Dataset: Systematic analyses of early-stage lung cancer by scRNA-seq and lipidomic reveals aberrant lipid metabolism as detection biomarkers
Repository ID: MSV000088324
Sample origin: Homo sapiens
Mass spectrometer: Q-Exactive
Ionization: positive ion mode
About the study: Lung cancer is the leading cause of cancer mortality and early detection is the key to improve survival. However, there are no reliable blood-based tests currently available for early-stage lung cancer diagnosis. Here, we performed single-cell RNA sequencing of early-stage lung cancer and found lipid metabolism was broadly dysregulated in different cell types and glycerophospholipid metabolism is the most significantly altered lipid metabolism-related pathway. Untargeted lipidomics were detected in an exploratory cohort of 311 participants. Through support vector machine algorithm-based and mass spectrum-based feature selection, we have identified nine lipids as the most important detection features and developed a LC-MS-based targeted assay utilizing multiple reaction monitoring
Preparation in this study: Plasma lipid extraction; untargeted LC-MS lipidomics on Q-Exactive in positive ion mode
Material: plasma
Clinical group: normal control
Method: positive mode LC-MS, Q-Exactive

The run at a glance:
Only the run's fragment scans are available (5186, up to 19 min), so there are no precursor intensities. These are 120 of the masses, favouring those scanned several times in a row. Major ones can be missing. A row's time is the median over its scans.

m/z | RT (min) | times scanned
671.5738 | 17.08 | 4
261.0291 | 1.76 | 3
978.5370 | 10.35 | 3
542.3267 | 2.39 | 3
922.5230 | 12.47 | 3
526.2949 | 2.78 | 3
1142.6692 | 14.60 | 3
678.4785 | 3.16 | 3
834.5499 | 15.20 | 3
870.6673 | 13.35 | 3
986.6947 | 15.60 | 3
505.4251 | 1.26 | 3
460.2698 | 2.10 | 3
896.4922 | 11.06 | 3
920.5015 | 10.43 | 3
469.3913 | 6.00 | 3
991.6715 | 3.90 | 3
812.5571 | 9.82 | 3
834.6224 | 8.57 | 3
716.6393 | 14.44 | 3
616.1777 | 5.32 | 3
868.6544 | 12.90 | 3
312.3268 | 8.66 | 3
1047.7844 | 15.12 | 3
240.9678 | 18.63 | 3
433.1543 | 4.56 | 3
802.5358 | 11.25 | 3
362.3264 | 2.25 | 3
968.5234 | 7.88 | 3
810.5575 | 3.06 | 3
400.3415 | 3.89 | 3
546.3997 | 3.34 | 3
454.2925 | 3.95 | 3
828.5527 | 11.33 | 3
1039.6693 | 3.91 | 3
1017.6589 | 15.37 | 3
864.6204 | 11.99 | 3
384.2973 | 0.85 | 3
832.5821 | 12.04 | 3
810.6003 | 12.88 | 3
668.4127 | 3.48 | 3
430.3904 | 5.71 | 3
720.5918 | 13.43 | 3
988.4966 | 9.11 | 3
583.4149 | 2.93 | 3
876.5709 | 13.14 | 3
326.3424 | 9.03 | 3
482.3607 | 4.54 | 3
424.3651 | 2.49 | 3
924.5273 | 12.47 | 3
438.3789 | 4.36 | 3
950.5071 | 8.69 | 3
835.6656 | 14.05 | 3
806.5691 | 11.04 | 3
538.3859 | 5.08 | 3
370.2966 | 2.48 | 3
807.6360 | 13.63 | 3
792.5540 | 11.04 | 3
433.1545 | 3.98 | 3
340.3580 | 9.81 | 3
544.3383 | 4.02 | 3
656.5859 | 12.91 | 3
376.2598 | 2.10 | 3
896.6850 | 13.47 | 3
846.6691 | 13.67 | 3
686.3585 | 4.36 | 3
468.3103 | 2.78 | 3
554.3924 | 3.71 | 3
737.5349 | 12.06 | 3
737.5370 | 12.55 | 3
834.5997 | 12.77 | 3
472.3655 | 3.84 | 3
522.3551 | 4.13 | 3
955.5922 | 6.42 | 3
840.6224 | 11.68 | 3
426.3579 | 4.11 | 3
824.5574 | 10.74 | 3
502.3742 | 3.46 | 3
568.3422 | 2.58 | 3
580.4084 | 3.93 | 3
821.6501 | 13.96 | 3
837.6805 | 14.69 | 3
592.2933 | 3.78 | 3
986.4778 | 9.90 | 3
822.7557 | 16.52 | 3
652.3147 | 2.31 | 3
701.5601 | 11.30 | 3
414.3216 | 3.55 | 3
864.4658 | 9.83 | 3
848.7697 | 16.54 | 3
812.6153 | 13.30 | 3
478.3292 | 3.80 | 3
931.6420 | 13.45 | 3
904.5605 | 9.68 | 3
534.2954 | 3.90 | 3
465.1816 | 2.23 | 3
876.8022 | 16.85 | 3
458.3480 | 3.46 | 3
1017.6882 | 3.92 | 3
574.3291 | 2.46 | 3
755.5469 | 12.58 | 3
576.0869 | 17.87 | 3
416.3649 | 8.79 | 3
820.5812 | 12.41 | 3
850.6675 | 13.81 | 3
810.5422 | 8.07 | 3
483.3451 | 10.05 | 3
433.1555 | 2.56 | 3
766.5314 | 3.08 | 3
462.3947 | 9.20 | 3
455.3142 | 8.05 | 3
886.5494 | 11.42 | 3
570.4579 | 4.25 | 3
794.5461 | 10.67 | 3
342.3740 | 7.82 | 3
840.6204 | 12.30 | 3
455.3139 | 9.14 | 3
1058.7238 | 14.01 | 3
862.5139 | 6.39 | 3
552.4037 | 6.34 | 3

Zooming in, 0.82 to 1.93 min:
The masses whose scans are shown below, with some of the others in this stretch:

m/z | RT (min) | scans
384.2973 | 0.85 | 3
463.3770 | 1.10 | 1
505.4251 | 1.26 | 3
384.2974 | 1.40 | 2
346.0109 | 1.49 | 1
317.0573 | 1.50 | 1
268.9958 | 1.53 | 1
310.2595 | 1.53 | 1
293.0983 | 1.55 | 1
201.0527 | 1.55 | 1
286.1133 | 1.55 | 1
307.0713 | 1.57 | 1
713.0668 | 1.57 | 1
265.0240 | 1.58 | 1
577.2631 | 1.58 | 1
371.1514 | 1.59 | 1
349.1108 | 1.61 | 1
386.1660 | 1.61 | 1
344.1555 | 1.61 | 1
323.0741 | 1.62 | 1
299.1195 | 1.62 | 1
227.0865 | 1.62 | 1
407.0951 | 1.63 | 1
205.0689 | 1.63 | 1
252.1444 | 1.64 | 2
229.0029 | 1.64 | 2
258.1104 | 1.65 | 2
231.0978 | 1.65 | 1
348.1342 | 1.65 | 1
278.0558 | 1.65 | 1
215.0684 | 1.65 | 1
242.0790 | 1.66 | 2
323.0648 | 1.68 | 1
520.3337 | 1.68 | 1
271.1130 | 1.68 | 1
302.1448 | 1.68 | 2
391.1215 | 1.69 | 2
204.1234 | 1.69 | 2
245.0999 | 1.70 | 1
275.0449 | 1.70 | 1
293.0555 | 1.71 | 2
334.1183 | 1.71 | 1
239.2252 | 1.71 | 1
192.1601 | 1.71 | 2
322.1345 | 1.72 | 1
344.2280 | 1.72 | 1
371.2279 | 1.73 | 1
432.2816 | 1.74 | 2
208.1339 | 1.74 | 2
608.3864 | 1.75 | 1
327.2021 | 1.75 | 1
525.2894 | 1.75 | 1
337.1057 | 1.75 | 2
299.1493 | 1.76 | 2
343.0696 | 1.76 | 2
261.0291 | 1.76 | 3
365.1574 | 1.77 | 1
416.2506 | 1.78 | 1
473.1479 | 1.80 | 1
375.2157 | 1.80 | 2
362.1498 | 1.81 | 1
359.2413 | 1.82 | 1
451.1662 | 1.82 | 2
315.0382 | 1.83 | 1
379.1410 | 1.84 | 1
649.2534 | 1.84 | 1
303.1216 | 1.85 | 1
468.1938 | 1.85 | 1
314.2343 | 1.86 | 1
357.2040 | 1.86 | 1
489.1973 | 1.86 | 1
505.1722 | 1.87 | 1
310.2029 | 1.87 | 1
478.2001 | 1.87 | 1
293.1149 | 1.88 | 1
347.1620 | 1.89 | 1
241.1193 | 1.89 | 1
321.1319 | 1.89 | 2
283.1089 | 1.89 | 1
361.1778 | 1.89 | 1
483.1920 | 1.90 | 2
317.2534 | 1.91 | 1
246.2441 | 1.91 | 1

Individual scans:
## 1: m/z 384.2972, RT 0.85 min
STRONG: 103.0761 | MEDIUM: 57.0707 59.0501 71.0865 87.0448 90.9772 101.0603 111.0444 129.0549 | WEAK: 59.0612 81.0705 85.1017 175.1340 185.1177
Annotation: Best ion formula, uncertain: C18H42NO7+.
Fragment ions: m/z 57.0707 C4H9+; m/z 59.0501 C3H7O+; m/z 71.0865 C5H11+; m/z 81.0705 C6H9+; m/z 85.1017 C6H13+; m/z 87.0448 C4H7O2+; m/z 101.0603 C5H9O2+; m/z 103.0761 C5H11O2+; m/z 111.0444 C6H7O2+; m/z 129.0549 C6H9O3+; m/z 175.1340 C9H19O3+; m/z 185.1177 C10H17O3+
Possible structures for C18H38O7 [M+NH4]+ (probability): COCCOCC(COCCOC)(COCCOC)COC(C)(C)C: 0.04; CCCCOCCOCCOCOCOCCOCCOCCCC (in silico): 0.04; CCCCCOCCOCCOCCOCCOCCOCCOC: 0.04; none of these: 0.88

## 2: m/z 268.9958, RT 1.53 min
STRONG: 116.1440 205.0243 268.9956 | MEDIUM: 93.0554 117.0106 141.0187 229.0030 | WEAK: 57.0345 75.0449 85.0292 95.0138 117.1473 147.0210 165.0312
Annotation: Composition C5H12NaO7P2+; not identified further. This ion alone may not settle the call.

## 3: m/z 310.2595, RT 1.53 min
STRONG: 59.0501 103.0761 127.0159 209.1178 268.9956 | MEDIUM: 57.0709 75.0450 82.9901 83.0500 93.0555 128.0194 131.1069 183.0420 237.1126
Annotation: Composition C15H36NO5+; not identified further. A better scan would help confirm this. Some main peaks are unassigned, so the spectrum may be mixed.

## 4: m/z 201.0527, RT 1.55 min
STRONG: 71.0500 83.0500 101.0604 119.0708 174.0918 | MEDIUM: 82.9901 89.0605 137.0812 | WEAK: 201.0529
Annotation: [M+H]+ of C5H13O6P, probably OCC(CO)(CO)COP(O)O.
Fragment ions: m/z 71.0500 C4H7O+; m/z 82.9901 H4O3P+; m/z 83.0500 C5H7O+; m/z 89.0605 C4H9O2+; m/z 101.0604 C5H9O2+; m/z 119.0708 C5H11O3+ (piece *CC(CO)(CO)CO); m/z 201.0529 C5H14O6P+ precursor
Possible structures for C5H13O6P [M+H]+ (probability): OCC(CO)(CO)COP(O)O: 0.72; none of these: 0.28

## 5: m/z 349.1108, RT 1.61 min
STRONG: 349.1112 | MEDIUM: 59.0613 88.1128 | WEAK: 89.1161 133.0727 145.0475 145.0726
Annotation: Composition C12H22NaO10+; not identified further. This ion alone may not settle the call.

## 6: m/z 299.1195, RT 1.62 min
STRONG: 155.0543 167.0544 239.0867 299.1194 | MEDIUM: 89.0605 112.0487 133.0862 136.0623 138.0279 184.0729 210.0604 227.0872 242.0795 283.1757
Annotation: Ion C7H16N8NaO4+, likely [M+Na]+ of C7H16N8O4; structure open.
Fragment ions: m/z 138.0279 C3H5N3NaO2+; m/z 210.0604 C5H9N5NaO3+; m/z 239.0867 C6H12N6NaO3+; m/z 299.1194 C7H16N8NaO4+ precursor
Possible structures for C7H16N8O4 [M+Na]+ (probability): Trimethylenetetraurea, NC(=O)NCNC(=O)NCNC(=O)NCNC(N)=O: 0.41; none of these: 0.59

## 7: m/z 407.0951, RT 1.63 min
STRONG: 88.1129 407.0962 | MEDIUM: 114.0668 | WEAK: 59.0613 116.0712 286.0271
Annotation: Composition C14H24KO11+; not identified further. This ion alone may not settle the call.

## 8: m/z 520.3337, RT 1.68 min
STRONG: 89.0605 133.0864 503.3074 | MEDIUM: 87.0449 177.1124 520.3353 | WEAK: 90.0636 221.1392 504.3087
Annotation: Level 2: undecaethylene glycol | C22H46O12 | [M+NH4]+ | OCCOCCOCCOCCOCCOCCOCCOCCOCCOCCOCCO.
Fragment ions: m/z 87.0449 C4H7O2+; m/z 89.0605 C4H9O2+ (piece *CCOCCO); m/z 133.0864 C6H13O3+ (piece *CCOCCOCCO); m/z 177.1124 C8H17O4+ (piece *CCOCCOCCOCCO); m/z 221.1392 C10H21O5+ (piece *CCOCCOCCOCCOCCO); m/z 503.3074 C22H47O12+; m/z 520.3353 C22H50NO12+ precursor

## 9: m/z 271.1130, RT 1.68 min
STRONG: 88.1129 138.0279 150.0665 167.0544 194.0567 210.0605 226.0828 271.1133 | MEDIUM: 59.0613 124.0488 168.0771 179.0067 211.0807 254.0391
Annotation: By mass alone: 88.1129 C5H14N+, 59.0613 C2H7N2+. Formula: undetermined. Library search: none.

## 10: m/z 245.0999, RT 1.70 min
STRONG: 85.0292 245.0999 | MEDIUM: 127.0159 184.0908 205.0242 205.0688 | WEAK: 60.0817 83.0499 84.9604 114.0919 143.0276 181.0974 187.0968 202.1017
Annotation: By mass alone: 60.0817 C3H10N+. Formula: undetermined. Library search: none.

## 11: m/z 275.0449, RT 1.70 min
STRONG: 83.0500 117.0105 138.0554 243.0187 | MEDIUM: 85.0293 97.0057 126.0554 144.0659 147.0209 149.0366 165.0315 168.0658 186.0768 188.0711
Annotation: Best ion formula, uncertain: C7H17O7P2+. This ion alone may not settle the call.
Fragment ions: m/z 83.0500 C5H7O+; m/z 85.0293 C4H5O2+; m/z 97.0057 CH6O3P+; m/z 147.0209 C5H8O3P+; m/z 149.0366 C5H10O3P+; m/z 165.0315 C5H10O4P+; m/z 243.0187 C6H13O6P2+

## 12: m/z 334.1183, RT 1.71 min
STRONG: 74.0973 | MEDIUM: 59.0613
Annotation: By mass alone: 74.0973 C4H12N+, 59.0613 C2H7N2+. Tentative formulas, best first: C19H16N3O3+ 0.59. Top candidate: [M+H]+ of C19H15N3O3. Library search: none.

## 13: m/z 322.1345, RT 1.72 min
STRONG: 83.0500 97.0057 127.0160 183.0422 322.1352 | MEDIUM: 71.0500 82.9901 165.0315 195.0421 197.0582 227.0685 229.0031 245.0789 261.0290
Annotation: Formula: undetermined. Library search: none.

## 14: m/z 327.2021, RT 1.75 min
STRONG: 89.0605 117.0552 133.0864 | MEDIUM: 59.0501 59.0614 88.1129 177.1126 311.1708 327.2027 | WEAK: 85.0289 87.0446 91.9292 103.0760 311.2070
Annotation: [M+H]+ of C14H30O8, probably heptaethylene glycol, OCCOCCOCCOCCOCCOCCOCCO. A better scan would help confirm this.
Fragment ions: m/z 59.0501 C3H7O+; m/z 85.0289 C4H5O2+; m/z 87.0446 C4H7O2+; m/z 89.0605 C4H9O2+ (piece *CCOCCO); m/z 103.0760 C5H11O2+; m/z 117.0552 C5H9O3+; m/z 133.0864 C6H13O3+ (piece *CCOCCOCCO); m/z 177.1126 C8H17O4+ (piece *CCOCCOCCOCCO); m/z 311.1708 C13H27O8+; m/z 327.2027 C14H31O8+ precursor
Possible structures for C14H30O8 [M+H]+ (probability): heptaethylene glycol, OCCOCCOCCOCCOCCOCCOCCO: 0.79; none of these: 0.21

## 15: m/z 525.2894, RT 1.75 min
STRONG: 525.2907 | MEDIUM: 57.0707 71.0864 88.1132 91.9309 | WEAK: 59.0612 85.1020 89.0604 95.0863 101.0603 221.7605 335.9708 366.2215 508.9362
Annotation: Elutes with scan 8, and the two masses fit one molecule, C22H46O12, as [M+NH4]+ there and [M+Na]+ here. The ion is then C22H46NaO12+.

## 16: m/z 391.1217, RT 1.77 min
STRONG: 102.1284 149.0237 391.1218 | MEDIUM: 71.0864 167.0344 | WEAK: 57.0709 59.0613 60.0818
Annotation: Ion C14H24NaO11+, likely [M+Na]+ of C14H24O11; structure open. This ion alone may not settle the call.
Fragment ions: m/z 57.0709 C4H9+; m/z 71.0864 C5H11+; m/z 149.0237 C8H5O3+; m/z 167.0344 C8H7O4+; m/z 391.1218 C14H24NaO11+ precursor

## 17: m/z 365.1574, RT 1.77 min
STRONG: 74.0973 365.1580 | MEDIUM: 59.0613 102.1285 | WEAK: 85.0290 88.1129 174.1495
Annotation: Comes out with scan 14, and together they fit one molecule, C14H30O8, as [M+H]+ there and [M+K]+ here. That would make the ion C14H30KO8+.

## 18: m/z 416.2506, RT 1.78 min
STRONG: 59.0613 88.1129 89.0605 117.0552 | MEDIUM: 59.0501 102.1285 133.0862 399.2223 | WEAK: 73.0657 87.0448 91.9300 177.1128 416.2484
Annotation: Best ion formula, uncertain: C21H35N3NaO4+. This ion alone may not settle the call.
Fragment ions: m/z 59.0501 C3H7O+; m/z 59.0613 C2H7N2+; m/z 73.0657 C4H9O+; m/z 87.0448 C4H7O2+; m/z 88.1129 C5H14N+; m/z 102.1285 C6H16N+; m/z 117.0552 C5H9O3+

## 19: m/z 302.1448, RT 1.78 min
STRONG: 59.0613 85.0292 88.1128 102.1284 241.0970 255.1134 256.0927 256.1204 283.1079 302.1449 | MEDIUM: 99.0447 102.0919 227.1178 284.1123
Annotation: Composition C10H24NO9+; not identified further. A better scan would help confirm this.
Fragment ions: m/z 85.0292 C4H5O2+; m/z 99.0447 C5H7O2+; m/z 302.1449 C10H24NO9+ precursor

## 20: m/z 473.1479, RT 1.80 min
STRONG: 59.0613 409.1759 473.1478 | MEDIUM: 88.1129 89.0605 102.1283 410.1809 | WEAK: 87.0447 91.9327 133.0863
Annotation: By mass alone: 102.1283 C6H16N+, 89.0605 C4H9O2+, 88.1129 C5H14N+, 87.0447 C4H7O2+, 59.0613 C2H7N2+. Possible markers: 89.0605 (polyethylene glycol unit). Formula: undetermined. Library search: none.

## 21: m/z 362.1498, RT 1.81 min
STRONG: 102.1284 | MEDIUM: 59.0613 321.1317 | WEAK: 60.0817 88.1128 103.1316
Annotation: Tentative formulas, best first: C21H20N3O3+ 0.60. Top candidate: [M+H]+ of C21H19N3O3. If C21H20N3O3+: peaks explained: 60.0817 C3H10N+, 59.0613 C2H7N2+. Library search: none.

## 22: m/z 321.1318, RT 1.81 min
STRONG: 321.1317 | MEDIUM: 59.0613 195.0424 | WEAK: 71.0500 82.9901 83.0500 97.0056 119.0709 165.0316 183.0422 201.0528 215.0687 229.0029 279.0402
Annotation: By mass alone: 119.0709 C5H11O3+, 59.0613 C2H7N2+. Formula: undetermined. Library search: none.

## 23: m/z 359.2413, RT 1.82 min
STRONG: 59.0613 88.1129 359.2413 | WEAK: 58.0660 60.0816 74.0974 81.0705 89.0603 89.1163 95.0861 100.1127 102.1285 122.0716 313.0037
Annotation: Composition C17H36NaO6+; not identified further. This ion alone may not settle the call.

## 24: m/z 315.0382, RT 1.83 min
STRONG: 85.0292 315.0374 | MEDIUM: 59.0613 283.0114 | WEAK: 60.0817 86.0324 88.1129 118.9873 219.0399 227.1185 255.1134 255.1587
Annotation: Ion C7H18NaO8P2+, likely [M+Na]+ of C7H18O8P2; structure open. A better scan would help confirm this.
Fragment ions: m/z 85.0292 C4H5O2+; m/z 118.9873 CH5NaO3P+; m/z 219.0399 C6H13NaO5P+; m/z 283.0114 C6H14NaO7P2+; m/z 315.0374 C7H18NaO8P2+ precursor
Possible structures for C7H18O8P2 [M+Na]+ (probability): CP(=O)(O)OCC(CO)(CO)COP(C)(=O)O: 0.26; none of these: 0.74

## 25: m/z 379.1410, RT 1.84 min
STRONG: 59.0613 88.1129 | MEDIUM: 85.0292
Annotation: By mass alone: 88.1129 C5H14N+, 85.0292 C4H5O2+, 59.0613 C2H7N2+. Tentative formulas, best first: C20H19N4O4+ 0.28. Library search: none.

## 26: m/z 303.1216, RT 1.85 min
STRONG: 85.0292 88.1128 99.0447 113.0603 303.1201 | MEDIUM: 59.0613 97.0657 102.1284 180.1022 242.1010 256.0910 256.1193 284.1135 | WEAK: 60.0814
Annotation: By mass alone: 102.1284 C6H16N+, 88.1128 C5H14N+, 85.0292 C4H5O2+, 60.0814 C3H10N+, 59.0613 C2H7N2+. Possible markers: 85.0292 (the acylcarnitine marker). Formula: undetermined. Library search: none.

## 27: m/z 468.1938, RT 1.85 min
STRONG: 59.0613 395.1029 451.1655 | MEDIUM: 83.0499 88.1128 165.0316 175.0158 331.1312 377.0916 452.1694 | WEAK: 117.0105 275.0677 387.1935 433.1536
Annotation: By mass alone: 88.1128 C5H14N+, 59.0613 C2H7N2+. Formula: undetermined. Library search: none.

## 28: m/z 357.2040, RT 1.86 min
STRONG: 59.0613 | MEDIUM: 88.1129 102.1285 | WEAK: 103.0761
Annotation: By mass alone: 102.1285 C6H16N+, 88.1129 C5H14N+, 59.0613 C2H7N2+. Formula: undetermined. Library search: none.

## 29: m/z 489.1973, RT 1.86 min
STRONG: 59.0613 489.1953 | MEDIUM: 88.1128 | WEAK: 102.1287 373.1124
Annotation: Best ion formula, uncertain: C20H34NaO12+. This ion alone may not settle the call. Some main peaks are unassigned, so the spectrum may be mixed.

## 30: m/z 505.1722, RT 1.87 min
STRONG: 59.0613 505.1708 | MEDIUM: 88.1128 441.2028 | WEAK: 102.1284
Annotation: By mass alone: 102.1284 C6H16N+, 88.1128 C5H14N+, 59.0613 C2H7N2+. Formula: undetermined. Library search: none.

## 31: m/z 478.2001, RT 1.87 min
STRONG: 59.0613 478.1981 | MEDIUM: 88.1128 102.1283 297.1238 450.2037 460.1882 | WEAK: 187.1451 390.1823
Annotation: Best ion formula, uncertain: C26H28N3O6+. A better scan would help confirm this.
Fragment ions: m/z 59.0613 C2H7N2+; m/z 88.1128 C5H14N+; m/z 102.1283 C6H16N+; m/z 187.1451 C9H19N2O2+; m/z 297.1238 C17H17N2O3+; m/z 390.1823 C23H24N3O3+; m/z 450.2037 C25H28N3O5+; m/z 460.1882 C26H26N3O5+; m/z 478.1981 C26H28N3O6+ precursor

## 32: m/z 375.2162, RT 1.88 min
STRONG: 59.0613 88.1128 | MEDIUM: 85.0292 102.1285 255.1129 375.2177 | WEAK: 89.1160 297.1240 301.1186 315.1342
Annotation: Composition C22H31O5+; not identified further. A better scan would help confirm this. Some main peaks are unassigned, so the spectrum may be mixed.

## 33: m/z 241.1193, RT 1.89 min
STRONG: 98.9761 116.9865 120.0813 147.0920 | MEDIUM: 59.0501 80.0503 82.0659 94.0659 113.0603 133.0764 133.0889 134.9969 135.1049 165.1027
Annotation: By mass alone: 133.0764 C8H9N2+, 120.0813 C8H10N+, 94.0659 C6H8N+, 82.0659 C5H8N+, 80.0503 C5H6N+, 59.0501 C3H7O+. Possible markers: 120.0813 (phenylalanine immonium). Formula: undetermined. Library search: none.

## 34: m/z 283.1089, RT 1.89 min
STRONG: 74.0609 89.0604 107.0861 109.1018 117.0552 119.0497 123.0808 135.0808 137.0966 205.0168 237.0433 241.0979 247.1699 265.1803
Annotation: Ion C16H15N2O3+, likely [M+H]+ of C16H14N2O3; structure open. A better scan would help confirm this.
Fragment ions: m/z 74.0609 C3H8NO+; m/z 107.0861 C8H11+; m/z 117.0552 C5H9O3+; m/z 119.0497 C8H7O+; m/z 123.0808 C8H11O+; m/z 135.0808 C9H11O+; m/z 241.0979 C14H13N2O2+

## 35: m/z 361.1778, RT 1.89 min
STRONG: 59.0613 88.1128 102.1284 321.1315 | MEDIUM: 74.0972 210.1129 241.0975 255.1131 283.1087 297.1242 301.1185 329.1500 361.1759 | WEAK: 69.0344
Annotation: Composition C22H26NaO3+; not identified further. This ion alone may not settle the call. Some main peaks are unassigned, so the spectrum may be mixed.

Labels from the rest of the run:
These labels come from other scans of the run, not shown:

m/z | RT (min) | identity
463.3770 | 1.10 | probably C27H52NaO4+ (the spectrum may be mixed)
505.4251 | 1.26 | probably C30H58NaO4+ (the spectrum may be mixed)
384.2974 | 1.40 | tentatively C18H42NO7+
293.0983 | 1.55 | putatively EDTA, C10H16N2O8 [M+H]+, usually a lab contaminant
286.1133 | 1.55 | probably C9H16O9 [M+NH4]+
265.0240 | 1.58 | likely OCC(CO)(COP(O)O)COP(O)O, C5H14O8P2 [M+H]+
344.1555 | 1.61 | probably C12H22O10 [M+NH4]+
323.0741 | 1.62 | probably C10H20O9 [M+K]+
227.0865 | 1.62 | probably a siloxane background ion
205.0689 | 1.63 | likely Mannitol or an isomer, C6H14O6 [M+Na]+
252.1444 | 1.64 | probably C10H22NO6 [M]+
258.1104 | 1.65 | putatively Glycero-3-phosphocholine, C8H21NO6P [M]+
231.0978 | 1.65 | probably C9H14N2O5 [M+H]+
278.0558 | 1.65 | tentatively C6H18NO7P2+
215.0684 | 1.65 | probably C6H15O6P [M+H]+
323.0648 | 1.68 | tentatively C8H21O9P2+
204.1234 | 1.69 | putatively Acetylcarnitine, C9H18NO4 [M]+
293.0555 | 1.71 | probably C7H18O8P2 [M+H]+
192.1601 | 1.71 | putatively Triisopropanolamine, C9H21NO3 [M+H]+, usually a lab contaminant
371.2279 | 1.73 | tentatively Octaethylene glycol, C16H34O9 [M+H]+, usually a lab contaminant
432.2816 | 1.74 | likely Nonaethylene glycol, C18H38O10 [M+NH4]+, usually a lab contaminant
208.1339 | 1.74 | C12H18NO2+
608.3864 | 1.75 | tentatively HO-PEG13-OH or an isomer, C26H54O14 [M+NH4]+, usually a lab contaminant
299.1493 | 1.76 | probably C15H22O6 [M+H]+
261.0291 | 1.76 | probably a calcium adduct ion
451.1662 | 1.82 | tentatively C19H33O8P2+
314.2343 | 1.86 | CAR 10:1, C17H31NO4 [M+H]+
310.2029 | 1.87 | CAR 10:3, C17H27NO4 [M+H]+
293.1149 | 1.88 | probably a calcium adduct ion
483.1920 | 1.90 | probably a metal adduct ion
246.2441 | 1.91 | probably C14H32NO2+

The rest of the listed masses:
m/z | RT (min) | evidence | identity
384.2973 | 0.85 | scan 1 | tentatively C18H42NO7+
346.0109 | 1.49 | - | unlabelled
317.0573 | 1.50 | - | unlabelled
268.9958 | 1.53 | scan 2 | probably C5H12NaO7P2+
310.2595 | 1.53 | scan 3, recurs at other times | probably C15H36NO5+ (the spectrum may be mixed) (perhaps background, or a peak's tail)
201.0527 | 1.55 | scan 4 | likely OCC(CO)(CO)COP(O)O, C5H13O6P [M+H]+, usually a lab contaminant
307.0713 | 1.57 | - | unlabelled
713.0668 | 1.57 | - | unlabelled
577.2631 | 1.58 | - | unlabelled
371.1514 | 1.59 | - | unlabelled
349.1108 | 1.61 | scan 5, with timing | probably [M+Na]+ of the molecule that gives 344.1555 (C12H22O10)
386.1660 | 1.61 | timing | probably [M+NH4]+ of the molecule that gives 391.1215 (C14H24O11)
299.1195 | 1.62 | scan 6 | probably C7H16N8O4 [M+Na]+
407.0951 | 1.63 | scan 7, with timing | probably [M+K]+ of the molecule that gives 391.1215 (C14H24O11)
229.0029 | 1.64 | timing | probably [M+H-2H2O]+ of the molecule that gives 265.0240 (likely OCC(CO)(COP(O)O)COP(O)O)
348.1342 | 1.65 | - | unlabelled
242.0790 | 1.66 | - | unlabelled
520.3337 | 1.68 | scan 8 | putatively undecaethylene glycol, C22H46O12 [M+NH4]+, usually a lab contaminant
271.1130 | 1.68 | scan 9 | unlabelled
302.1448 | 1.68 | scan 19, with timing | probably [M+NH4]+ of the molecule that gives 323.0741 (C10H20O9)
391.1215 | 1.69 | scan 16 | probably C14H24O11 [M+Na]+
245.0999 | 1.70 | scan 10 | unlabelled
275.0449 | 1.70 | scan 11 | tentatively C7H17O7P2+
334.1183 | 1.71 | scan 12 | unlabelled
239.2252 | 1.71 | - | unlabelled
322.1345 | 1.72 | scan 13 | unlabelled
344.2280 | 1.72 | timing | probably [M+NH4]+ of the molecule that gives 327.2021 (likely heptaethylene glycol), usually a lab contaminant
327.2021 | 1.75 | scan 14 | likely heptaethylene glycol, C14H30O8 [M+H]+, usually a lab contaminant
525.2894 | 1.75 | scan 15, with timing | probably [M+Na]+ of the molecule that gives 520.3337 (putatively undecaethylene glycol), usually a lab contaminant
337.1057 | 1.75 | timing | probably [M+K]+ of the molecule that gives 299.1493 (C15H22O6)
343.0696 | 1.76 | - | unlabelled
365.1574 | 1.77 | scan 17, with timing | probably [M+K]+ of the molecule that gives 327.2021 (likely heptaethylene glycol), usually a lab contaminant
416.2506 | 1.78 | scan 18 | tentatively C21H35N3NaO4+
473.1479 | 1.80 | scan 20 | unlabelled
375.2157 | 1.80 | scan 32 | probably C22H31O5+ (the spectrum may be mixed)
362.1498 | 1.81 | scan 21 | unlabelled
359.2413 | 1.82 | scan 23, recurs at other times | probably C17H36NaO6+ (perhaps background, or a peak's tail)
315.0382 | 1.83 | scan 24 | probably C7H18O8P2 [M+Na]+
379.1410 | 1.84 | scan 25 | unlabelled
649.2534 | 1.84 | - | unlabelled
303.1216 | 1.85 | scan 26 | unlabelled
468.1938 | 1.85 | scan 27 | unlabelled
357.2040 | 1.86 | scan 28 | unlabelled
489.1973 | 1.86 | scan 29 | tentatively C20H34NaO12+ (the spectrum may be mixed)
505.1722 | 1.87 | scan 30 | unlabelled
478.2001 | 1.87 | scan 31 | tentatively C26H28N3O6+
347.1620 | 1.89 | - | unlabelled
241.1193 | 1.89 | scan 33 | unlabelled
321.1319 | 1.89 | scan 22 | unlabelled
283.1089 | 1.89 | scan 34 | probably C16H14N2O3 [M+H]+
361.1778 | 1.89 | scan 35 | probably C22H26NaO3+ (the spectrum may be mixed)
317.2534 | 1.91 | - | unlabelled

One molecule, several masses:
- At 1.58 min, 2 masses probably come from one molecule, likely OCC(CO)(COP(O)O)COP(O)O (C5H14O8P2): 265.0240 [M+H]+ and 229.0029 [M+H-2H2O]+.
- At 1.61 min, 2 masses probably come from one molecule, C12H22O10: 344.1555 [M+NH4]+ and 349.1108 [M+Na]+.
- At 1.62 min, 2 masses probably come from one molecule, C10H20O9: 323.0741 [M+K]+ and 302.1448 [M+NH4]+.
- At 1.68 min, 2 masses probably come from one molecule, putatively undecaethylene glycol (C22H46O12), usually a lab contaminant: 520.3337 [M+NH4]+ and 525.2894 [M+Na]+.
- At 1.69 min, 3 masses probably come from one molecule, C14H24O11: 391.1215 [M+Na]+, 386.1660 [M+NH4]+ and 407.0951 [M+K]+.
- At 1.75 min, 3 masses probably come from one molecule, likely heptaethylene glycol (C14H30O8), usually a lab contaminant: 327.2021 [M+H]+, 344.2280 [M+NH4]+ and 365.1574 [M+K]+.
- At 1.76 min, 2 masses probably come from one molecule, C15H22O6: 299.1493 [M+H]+ and 337.1057 [M+K]+.